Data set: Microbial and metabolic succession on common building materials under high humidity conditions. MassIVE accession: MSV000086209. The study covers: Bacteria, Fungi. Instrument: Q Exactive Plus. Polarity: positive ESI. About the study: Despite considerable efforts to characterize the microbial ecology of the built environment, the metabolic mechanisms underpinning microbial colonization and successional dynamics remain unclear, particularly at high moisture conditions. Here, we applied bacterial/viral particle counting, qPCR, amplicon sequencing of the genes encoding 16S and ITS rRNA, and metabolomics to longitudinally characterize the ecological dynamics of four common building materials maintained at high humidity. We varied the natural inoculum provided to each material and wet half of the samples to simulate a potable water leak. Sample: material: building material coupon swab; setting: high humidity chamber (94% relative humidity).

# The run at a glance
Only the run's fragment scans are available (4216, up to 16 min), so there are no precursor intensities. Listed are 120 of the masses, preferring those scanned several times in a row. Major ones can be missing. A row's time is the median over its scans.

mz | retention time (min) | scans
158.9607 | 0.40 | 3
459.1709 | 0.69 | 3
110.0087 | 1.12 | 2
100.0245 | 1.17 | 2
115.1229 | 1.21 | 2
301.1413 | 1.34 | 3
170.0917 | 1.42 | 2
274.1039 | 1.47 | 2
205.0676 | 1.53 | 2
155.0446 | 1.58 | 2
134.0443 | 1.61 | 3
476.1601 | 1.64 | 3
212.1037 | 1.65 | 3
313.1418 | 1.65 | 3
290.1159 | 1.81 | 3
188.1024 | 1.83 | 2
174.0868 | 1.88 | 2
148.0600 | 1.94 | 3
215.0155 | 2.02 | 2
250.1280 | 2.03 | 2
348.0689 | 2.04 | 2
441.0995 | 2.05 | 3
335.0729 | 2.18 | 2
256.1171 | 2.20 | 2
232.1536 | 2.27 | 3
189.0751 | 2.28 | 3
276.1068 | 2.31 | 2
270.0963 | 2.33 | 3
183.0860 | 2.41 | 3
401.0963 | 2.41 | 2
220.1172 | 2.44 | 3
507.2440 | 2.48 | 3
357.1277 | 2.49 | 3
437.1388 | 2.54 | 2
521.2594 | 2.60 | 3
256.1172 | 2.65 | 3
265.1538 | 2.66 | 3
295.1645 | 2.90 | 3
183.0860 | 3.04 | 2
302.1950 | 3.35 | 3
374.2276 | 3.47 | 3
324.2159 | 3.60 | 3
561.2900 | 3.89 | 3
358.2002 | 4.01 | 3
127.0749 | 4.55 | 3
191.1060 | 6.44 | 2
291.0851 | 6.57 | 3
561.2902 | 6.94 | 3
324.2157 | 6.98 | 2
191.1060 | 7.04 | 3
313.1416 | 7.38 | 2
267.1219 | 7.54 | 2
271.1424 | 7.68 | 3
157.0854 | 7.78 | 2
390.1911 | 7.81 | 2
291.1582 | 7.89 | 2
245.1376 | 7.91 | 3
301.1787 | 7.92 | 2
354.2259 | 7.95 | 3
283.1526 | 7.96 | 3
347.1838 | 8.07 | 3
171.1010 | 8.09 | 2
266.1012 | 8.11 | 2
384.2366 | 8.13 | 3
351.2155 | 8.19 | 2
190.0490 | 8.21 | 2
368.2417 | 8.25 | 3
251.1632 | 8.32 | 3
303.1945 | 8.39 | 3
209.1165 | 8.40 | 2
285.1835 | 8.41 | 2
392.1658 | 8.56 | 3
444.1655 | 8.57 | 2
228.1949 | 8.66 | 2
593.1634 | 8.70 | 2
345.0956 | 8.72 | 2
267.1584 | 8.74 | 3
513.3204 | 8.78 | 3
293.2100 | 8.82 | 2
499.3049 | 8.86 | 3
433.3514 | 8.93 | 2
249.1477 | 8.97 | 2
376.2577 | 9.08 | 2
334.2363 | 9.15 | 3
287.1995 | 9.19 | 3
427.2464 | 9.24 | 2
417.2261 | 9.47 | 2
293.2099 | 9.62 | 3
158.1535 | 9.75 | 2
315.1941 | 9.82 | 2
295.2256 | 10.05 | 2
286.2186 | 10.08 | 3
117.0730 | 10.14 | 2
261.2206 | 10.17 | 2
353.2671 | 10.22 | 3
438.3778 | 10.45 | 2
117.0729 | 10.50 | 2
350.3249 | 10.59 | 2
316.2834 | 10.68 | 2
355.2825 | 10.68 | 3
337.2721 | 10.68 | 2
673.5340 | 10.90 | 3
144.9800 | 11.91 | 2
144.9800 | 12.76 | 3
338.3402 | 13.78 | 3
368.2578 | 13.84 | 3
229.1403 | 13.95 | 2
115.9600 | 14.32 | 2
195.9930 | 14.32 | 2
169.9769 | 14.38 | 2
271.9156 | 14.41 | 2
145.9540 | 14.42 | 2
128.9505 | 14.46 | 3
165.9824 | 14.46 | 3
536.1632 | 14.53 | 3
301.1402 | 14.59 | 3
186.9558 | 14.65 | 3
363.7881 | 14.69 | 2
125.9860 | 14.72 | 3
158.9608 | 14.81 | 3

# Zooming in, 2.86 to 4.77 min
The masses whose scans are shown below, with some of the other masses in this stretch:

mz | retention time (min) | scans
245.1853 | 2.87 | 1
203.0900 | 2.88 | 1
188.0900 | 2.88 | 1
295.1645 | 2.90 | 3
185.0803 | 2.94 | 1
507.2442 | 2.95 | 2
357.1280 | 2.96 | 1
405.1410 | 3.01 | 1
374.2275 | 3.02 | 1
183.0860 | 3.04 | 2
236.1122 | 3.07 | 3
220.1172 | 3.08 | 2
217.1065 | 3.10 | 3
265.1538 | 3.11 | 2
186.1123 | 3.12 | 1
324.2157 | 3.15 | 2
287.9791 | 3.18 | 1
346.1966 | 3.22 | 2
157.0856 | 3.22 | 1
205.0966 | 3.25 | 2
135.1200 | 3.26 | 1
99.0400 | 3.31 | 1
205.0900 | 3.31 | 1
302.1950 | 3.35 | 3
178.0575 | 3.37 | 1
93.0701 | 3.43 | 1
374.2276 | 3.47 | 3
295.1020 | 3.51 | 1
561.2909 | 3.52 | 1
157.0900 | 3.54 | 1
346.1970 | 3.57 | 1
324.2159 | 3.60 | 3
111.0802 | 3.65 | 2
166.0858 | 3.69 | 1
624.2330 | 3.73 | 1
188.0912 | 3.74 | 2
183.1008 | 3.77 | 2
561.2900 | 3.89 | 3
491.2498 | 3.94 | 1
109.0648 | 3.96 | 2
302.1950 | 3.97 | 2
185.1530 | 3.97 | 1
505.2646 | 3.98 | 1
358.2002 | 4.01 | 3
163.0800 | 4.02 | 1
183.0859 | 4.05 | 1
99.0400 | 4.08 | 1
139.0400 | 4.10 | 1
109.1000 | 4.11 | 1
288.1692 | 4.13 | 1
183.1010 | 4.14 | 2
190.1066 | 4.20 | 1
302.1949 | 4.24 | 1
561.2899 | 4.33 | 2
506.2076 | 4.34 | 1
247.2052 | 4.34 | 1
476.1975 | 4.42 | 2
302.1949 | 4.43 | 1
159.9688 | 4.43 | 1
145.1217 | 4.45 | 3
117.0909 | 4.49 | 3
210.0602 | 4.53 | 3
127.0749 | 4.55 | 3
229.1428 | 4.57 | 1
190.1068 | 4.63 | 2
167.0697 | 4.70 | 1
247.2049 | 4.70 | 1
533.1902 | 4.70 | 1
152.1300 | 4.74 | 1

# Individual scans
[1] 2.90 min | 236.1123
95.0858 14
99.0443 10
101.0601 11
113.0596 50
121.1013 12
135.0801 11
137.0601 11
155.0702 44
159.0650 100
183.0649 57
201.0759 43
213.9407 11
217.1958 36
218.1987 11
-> Likely formula C9H14O6 ([M+NH4]+, ion C9H18NO6+). (p = 0.98).
Peak assignments: m/z 95.0858 C7H11+ | m/z 99.0443 C5H7O2+ | m/z 101.0601 C5H9O2+ | m/z 113.0596 C6H9O2+ | m/z 137.0601 C8H9O2+ | m/z 155.0702 C8H11O3+ | m/z 159.0650 C7H11O4+ (C2H7NO2 lost) | m/z 183.0649 C9H11O4+ (2 H2O + NH3 lost) | m/z 201.0759 C9H13O5+ (H2O + NH3 lost)

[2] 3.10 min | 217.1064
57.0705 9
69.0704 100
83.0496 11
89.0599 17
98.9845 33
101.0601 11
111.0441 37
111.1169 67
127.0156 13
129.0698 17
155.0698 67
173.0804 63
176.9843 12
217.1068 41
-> Likely formula C10H16O5 ([M+H]+, ion C10H17O5+). (p = 0.86).
Peak assignments: m/z 57.0705 C4H9+ | m/z 69.0704 C5H9+ | m/z 83.0496 C5H7O+ | m/z 89.0599 C4H9O2+ | m/z 101.0601 C5H9O2+ | m/z 111.0441 C6H7O2+ | m/z 111.1169 C8H15+ | m/z 155.0698 C8H11O3+ (C2H6O2 lost) | m/z 173.0804 C8H13O4+ (C2H4O lost) | m/z 217.1068 precursor

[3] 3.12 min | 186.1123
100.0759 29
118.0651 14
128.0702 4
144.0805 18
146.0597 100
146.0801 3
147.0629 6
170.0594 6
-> By mass alone: 100.0759 C5H10NO+.

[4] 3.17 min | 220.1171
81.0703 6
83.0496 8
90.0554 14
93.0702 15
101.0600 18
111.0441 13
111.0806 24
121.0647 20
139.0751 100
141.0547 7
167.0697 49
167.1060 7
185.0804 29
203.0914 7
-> Ion formula C9H18NO5+; adduct and structure open. (p = 1.00).
Peak assignments: m/z 81.0703 C6H9+ | m/z 83.0496 C5H7O+ | m/z 93.0702 C7H9+ | m/z 101.0600 C5H9O2+ | m/z 111.0441 C6H7O2+ | m/z 111.0806 C7H11O+ | m/z 121.0647 C8H9O+ | m/z 139.0751 C8H11O2+ | m/z 141.0547 C7H9O3+ | m/z 167.0697 C9H11O3+ (2 H2O + NH3 lost) | m/z 185.0804 C9H13O4+ (H2O + NH3 lost) | m/z 203.0914 C9H15O5+ (NH3 lost)

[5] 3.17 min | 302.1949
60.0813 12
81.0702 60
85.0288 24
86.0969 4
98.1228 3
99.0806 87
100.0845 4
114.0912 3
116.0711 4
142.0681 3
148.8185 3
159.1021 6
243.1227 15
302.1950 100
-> Likely formula C15H27NO5 ([M+H]+, ion C15H28NO5+). (p = 0.93).
Peak assignments: m/z 60.0813 C3H10N+ | m/z 81.0702 C6H9+ | m/z 85.0288 C4H5O2+ | m/z 86.0969 C5H12N+ | m/z 99.0806 C6H11O+ | m/z 116.0711 C5H10NO2+ | m/z 159.1021 C8H15O3+ | m/z 243.1227 C12H19O5+ (C3H9N lost) | m/z 302.1950 precursor
Chance of each structure for C15H27NO5 [M+H]+: CC1CCCC(CC(=O)OC(CC(=O)[O-])C[N+](C)(C)C)O1 (in silico), p=0.12 | CCC1CCC(CC(=O)OC(CC(=O)[O-])C[N+](C)(C)C)O1 (in silico), p=0.03 | not listed, p=0.85

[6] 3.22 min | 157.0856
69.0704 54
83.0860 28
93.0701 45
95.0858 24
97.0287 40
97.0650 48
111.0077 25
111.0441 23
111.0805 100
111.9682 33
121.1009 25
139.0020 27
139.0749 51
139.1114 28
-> Ion formula C8H13O3+; adduct and structure open. (p = 0.98).
Peak assignments: m/z 69.0704 C5H9+ (C3H4O3 lost) | m/z 83.0860 C6H11+ (C2H2O3 lost) | m/z 93.0701 C7H9+ (CH2O2 + H2O lost) | m/z 95.0858 C7H11+ (CH2O3 lost) | m/z 97.0287 C5H5O2+ (C3H8O lost) | m/z 97.0650 C6H9O+ (C2H4O2 lost) | m/z 111.0441 C6H7O2+ (C2H6O lost) | m/z 111.0805 C7H11O+ (CH2O2 lost) | m/z 139.0749 C8H11O2+ (H2O lost)

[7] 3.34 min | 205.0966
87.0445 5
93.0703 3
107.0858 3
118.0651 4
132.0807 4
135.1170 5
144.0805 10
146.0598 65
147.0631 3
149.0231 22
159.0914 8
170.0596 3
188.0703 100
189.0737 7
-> Tryptophan, C11H12N2O2, [M+H]+, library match (level 2). SMILES NC(Cc1c[nH]c2ccccc12)C(=O)O Could also be O=C(O)CNCc1c[nH]c2ccccc12. Belongs to Indoles and derivatives.
Peak assignments: m/z 118.0651 C8H8N+ (C3H5NO2 lost) | m/z 132.0807 C9H10N+ (C2H3NO2 lost) | m/z 144.0805 C10H10N+ (CH3NO2 lost) | m/z 146.0598 C9H8NO+ (C2H5NO lost) | m/z 159.0914 C10H11N2+ (CH2O2 lost) | m/z 170.0596 C11H8NO+ (H2O + NH3 lost) | m/z 188.0703 C11H10NO2+ (NH3 lost)

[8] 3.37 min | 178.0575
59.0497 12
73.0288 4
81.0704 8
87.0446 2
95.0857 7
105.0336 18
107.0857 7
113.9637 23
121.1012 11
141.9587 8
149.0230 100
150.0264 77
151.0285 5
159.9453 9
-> Precursor loses C2H4 to 150.0264. By mass alone: 59.0497 C3H7O+.

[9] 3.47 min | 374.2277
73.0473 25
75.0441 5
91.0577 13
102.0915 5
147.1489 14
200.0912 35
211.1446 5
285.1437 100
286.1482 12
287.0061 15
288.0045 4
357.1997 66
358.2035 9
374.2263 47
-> Ion formula probably C17H32N3O6+. A better scan would help confirm this. (p = 0.82).
Peak assignments: m/z 75.0441 C3H7O2+ | m/z 102.0915 C5H12NO+ | m/z 147.1489 C7H19N2O+ | m/z 200.0912 C9H14NO4+ | m/z 211.1446 C11H19N2O2+ | m/z 285.1437 C13H21N2O5+ (C4H11NO lost) | m/z 374.2263 precursor

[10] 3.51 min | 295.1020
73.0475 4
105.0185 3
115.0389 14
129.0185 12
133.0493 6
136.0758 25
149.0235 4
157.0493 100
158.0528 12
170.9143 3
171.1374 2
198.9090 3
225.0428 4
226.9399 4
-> Ion formula probably C11H19O9+. (p = 0.57).
Peak assignments: m/z 115.0389 C5H7O3+ | m/z 129.0185 C5H5O4+ | m/z 133.0493 C5H9O4+ | m/z 157.0493 C7H9O4+

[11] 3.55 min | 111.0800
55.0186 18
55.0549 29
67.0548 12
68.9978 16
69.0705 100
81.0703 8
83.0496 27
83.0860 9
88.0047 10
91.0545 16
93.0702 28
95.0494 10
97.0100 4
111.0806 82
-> Ion formula C7H11O+; adduct and structure open. (p = 0.99).
Peak assignments: m/z 55.0186 C3H3O+ (C4H8 lost) | m/z 55.0549 C4H7+ (C3H4O lost) | m/z 67.0548 C5H7+ (C2H4O lost) | m/z 69.0705 C5H9+ (C2H2O lost) | m/z 81.0703 C6H9+ (CH2O lost) | m/z 83.0496 C5H7O+ (C2H4 lost) | m/z 83.0860 C6H11+ (CO lost) | m/z 93.0702 C7H9+ (H2O lost) | m/z 95.0494 C6H7O+ (CH4 lost) | m/z 111.0806 precursor

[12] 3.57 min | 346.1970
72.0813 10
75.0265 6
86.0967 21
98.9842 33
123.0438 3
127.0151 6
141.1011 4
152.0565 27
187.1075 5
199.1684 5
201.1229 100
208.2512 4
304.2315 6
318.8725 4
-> Ion formula C18H29NNaO4+; adduct and structure open. This ion alone may not settle the call. Much of the strong signal is not assigned to this ion.

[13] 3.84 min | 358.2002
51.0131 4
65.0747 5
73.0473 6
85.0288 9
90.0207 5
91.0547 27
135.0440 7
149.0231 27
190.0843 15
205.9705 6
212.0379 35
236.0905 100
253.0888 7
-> By mass alone: 91.0547 C7H7+, 85.0288 C4H5O2+. Possible markers: 91.0547 (benzyl or tropylium).

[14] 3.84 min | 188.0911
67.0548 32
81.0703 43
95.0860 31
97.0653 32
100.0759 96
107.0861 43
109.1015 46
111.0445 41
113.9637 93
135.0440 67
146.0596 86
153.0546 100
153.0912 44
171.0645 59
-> Ion formula C8H14NO4+; adduct and structure open. (p = 1.00).
Peak assignments: m/z 67.0548 C5H7+ | m/z 81.0703 C6H9+ | m/z 95.0860 C7H11+ (CH3NO4 lost) | m/z 97.0653 C6H9O+ (C2H5NO3 lost) | m/z 111.0445 C6H7O2+ (C2H7NO2 lost) | m/z 135.0440 C8H7O2+ (2 H2O + NH3 lost) | m/z 153.0546 C8H9O3+ (H2O + NH3 lost) | m/z 171.0645 C8H11O4+ (NH3 lost)

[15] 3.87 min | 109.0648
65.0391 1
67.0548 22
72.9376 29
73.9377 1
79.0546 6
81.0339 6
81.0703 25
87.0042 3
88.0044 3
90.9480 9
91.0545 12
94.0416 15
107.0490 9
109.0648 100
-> Ion formula C7H9O+; adduct and structure open. (p = 1.00).
Peak assignments: m/z 65.0391 C5H5+ (C2H4O lost) | m/z 67.0548 C5H7+ (C2H2O lost) | m/z 79.0546 C6H7+ (CH2O lost) | m/z 81.0339 C5H5O+ (C2H4 lost) | m/z 81.0703 C6H9+ (CO lost) | m/z 91.0545 C7H7+ (H2O lost) | m/z 94.0416 C6H6O+• | m/z 109.0648 precursor

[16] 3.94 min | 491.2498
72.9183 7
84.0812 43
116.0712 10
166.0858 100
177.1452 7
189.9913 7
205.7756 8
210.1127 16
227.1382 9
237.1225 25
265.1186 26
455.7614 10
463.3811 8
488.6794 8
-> By mass alone: 116.0712 C5H10NO2+, 84.0812 C5H10N+. Possible markers: 84.0812 (lysine or pipecolate immonium).

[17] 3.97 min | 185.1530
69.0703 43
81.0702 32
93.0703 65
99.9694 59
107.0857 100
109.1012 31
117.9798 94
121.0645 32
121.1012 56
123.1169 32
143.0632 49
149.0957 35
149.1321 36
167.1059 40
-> Likely formula C11H20O2 ([M+H]+, ion C11H21O2+). (p = 0.94).
Peak assignments: m/z 69.0703 C5H9+ | m/z 81.0702 C6H9+ | m/z 93.0703 C7H9+ | m/z 107.0857 C8H11+ | m/z 109.1012 C8H13+ (C3H8O2 lost) | m/z 121.1012 C9H13+ | m/z 123.1169 C9H15+ (C2H6O2 lost) | m/z 149.1321 C11H17+ (2 H2O lost)

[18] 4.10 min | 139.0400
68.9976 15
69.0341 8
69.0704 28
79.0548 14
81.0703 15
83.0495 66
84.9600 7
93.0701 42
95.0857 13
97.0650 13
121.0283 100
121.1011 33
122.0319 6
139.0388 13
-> Likely formula C7H6O3 ([M+H]+, ion C7H7O3+). (p = 0.74).
Peak assignments: m/z 68.9976 C3HO2+ (C4H6O lost) | m/z 69.0341 C4H5O+ (C3H2O2 lost) | m/z 83.0495 C5H7O+ (C2O2 lost) | m/z 121.0283 C7H5O2+ (H2O lost) | m/z 139.0388 precursor

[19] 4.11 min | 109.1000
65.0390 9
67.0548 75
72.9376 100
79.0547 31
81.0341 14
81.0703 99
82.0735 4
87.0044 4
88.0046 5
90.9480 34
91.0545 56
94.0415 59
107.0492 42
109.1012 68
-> Ion formula probably C8H13+.

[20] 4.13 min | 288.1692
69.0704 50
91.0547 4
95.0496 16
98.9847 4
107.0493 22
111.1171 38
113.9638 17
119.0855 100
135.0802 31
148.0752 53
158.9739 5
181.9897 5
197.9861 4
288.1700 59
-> Formula candidates: C16H22N3O2+ 0.63. The first would be C16H21N3O2 as [M+H]+. If C16H22N3O2+: peaks explained: 148.0752 C9H10NO+, 135.0802 C9H11O+, 119.0855 C9H11+, 111.1171 C8H15+, 107.0493 C7H7O+, 95.0496 C6H7O+, 91.0547 C7H7+, 69.0704 C5H9+.

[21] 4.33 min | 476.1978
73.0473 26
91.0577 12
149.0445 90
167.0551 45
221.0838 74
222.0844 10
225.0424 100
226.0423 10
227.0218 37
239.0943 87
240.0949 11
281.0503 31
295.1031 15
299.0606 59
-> By mass alone: 149.0445 C5H9O5+.

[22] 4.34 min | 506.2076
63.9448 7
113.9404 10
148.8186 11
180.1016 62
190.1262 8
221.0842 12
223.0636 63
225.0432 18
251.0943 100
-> Reads as siloxane background ion. (p = 0.95)

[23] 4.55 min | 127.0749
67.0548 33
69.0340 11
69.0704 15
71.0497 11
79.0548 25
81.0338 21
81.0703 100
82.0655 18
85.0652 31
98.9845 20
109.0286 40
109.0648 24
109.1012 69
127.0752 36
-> Likely formula C7H10O2 ([M+H]+, ion C7H11O2+). (p = 0.86).
Peak assignments: m/z 67.0548 C5H7+ (C2H4O2 lost) | m/z 69.0340 C4H5O+ (C3H6O lost) | m/z 69.0704 C5H9+ (C2H2O2 lost) | m/z 71.0497 C4H7O+ (C3H4O lost) | m/z 79.0548 C6H7+ (CH4O2 lost) | m/z 81.0338 C5H5O+ (C2H6O lost) | m/z 81.0703 C6H9+ (CH2O2 lost) | m/z 85.0652 C5H9O+ (C2H2O lost) | m/z 109.0648 C7H9O+ (H2O lost) | m/z 127.0752 precursor

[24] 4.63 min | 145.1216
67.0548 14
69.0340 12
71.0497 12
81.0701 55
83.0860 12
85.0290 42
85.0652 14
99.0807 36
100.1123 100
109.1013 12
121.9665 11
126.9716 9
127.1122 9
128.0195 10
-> Likely formula C8H16O2 ([M+H]+, ion C8H17O2+). (p = 0.98).
Peak assignments: m/z 67.0548 C5H7+ | m/z 69.0340 C4H5O+ | m/z 71.0497 C4H7O+ (C4H10O lost) | m/z 81.0701 C6H9+ | m/z 83.0860 C6H11+ (C2H6O2 lost) | m/z 85.0652 C5H9O+ (C3H8O lost) | m/z 99.0807 C6H11O+ (C2H6O lost) | m/z 109.1013 C8H13+ (2 H2O lost) | m/z 127.1122 C8H15O+ (H2O lost)

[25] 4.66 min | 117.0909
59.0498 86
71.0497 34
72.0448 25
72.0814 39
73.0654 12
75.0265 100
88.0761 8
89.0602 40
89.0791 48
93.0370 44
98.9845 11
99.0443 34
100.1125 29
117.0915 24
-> Ion formula C6H13O2+; adduct and structure open. Much of the strong signal is not assigned to this ion.

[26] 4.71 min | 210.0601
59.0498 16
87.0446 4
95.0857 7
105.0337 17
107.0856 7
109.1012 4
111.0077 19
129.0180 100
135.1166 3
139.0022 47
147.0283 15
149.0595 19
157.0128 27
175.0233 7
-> [M+NH4]+ of C6H8O7, probably Citric acid, O=C(O)CC(O)(CC(=O)O)C(=O)O. (p = 0.83). Likely class: Carboxylic acids and derivatives.
Peak assignments: m/z 59.0498 C3H7O+ | m/z 87.0446 C4H7O2+ | m/z 111.0077 C5H3O3+ | m/z 129.0180 C5H5O4+ | m/z 147.0283 C5H7O5+ (CH5NO2 lost) | m/z 157.0128 C6H5O5+ (2 H2O + NH3 lost) | m/z 175.0233 C6H7O6+ (H2O + NH3 lost)
Chance of each structure for C6H8O7 [M+NH4]+: Citric acid, O=C(O)CC(O)(CC(=O)O)C(=O)O, p=0.83 | not listed, p=0.17

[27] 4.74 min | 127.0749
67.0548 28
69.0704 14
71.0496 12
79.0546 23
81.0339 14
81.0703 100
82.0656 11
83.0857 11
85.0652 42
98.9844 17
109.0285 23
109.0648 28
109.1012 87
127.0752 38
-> Likely formula C7H10O2 ([M+H]+, ion C7H11O2+). (p = 0.87).
Peak assignments: m/z 67.0548 C5H7+ (C2H4O2 lost) | m/z 69.0704 C5H9+ (C2H2O2 lost) | m/z 71.0496 C4H7O+ (C3H4O lost) | m/z 79.0546 C6H7+ (CH4O2 lost) | m/z 81.0339 C5H5O+ (C2H6O lost) | m/z 81.0703 C6H9+ (CH2O2 lost) | m/z 83.0857 C6H11+ (CO2 lost) | m/z 85.0652 C5H9O+ (C2H2O lost) | m/z 109.0648 C7H9O+ (H2O lost) | m/z 127.0752 precursor

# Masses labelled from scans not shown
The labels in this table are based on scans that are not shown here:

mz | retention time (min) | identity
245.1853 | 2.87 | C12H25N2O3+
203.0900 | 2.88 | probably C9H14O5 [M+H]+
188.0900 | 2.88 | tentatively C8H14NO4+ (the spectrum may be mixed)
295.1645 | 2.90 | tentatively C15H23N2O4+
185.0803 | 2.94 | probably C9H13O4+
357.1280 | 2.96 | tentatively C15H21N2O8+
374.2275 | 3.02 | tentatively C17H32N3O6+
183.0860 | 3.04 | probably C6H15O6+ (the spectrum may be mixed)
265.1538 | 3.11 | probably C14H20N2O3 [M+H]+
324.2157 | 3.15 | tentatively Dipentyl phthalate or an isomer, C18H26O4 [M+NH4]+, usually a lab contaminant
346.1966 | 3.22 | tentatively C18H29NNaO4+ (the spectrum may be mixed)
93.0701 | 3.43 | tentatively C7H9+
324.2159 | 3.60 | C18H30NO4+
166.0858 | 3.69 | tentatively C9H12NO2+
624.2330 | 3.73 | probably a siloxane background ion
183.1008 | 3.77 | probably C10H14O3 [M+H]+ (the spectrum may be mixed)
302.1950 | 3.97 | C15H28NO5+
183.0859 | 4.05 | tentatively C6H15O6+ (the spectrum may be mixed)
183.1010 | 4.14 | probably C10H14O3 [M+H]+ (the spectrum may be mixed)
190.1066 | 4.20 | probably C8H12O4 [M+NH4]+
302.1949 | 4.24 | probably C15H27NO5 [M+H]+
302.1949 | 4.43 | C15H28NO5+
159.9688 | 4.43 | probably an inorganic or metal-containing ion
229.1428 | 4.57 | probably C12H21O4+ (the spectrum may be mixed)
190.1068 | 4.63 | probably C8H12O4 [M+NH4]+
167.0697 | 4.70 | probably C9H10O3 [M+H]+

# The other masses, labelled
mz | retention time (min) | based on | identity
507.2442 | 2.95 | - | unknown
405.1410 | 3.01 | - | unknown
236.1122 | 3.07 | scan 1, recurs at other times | probably C9H14O6 [M+NH4]+ (perhaps background, or a peak's tail)
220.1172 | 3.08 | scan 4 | C9H18NO5+
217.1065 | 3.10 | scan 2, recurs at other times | probably C10H16O5 [M+H]+ (perhaps background, or a peak's tail)
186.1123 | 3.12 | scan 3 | unknown
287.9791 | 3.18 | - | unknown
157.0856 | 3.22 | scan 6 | C8H13O3+
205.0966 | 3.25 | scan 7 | putatively Tryptophan or an isomer, C11H12N2O2 [M+H]+
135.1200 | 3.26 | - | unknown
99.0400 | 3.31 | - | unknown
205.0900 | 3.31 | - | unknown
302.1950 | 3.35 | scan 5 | probably C15H27NO5 [M+H]+
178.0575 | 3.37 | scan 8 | unknown
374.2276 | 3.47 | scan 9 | tentatively C17H32N3O6+
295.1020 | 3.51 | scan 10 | tentatively C11H19O9+
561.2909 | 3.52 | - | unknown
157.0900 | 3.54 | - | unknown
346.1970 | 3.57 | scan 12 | probably C18H29NNaO4+ (the spectrum may be mixed)
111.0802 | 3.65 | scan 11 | C7H11O+
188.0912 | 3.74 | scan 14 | C8H14NO4+
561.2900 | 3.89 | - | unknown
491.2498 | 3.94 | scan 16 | unknown
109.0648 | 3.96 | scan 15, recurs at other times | C7H9O+ (perhaps background, or a peak's tail)
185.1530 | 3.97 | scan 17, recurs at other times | probably C11H20O2 [M+H]+ (perhaps background, or a peak's tail)
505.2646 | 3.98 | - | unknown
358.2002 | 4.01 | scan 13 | unknown
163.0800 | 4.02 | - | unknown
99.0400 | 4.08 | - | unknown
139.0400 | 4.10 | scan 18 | probably C7H6O3 [M+H]+
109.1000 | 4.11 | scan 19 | tentatively C8H13+
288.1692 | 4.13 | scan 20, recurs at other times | unknown (perhaps background, or a peak's tail)
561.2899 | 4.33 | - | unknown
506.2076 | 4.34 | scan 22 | probably a siloxane background ion
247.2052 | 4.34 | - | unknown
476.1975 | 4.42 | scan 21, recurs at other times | unknown (perhaps background, or a peak's tail)
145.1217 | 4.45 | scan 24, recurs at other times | probably C8H16O2 [M+H]+ (perhaps background, or a peak's tail)
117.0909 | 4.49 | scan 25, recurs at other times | probably C6H13O2+ (the spectrum may be mixed) (perhaps background, or a peak's tail)
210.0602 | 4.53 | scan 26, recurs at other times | likely Citric acid, C6H8O7 [M+NH4]+ (perhaps background, or a peak's tail)
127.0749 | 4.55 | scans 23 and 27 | probably C7H10O2 [M+H]+
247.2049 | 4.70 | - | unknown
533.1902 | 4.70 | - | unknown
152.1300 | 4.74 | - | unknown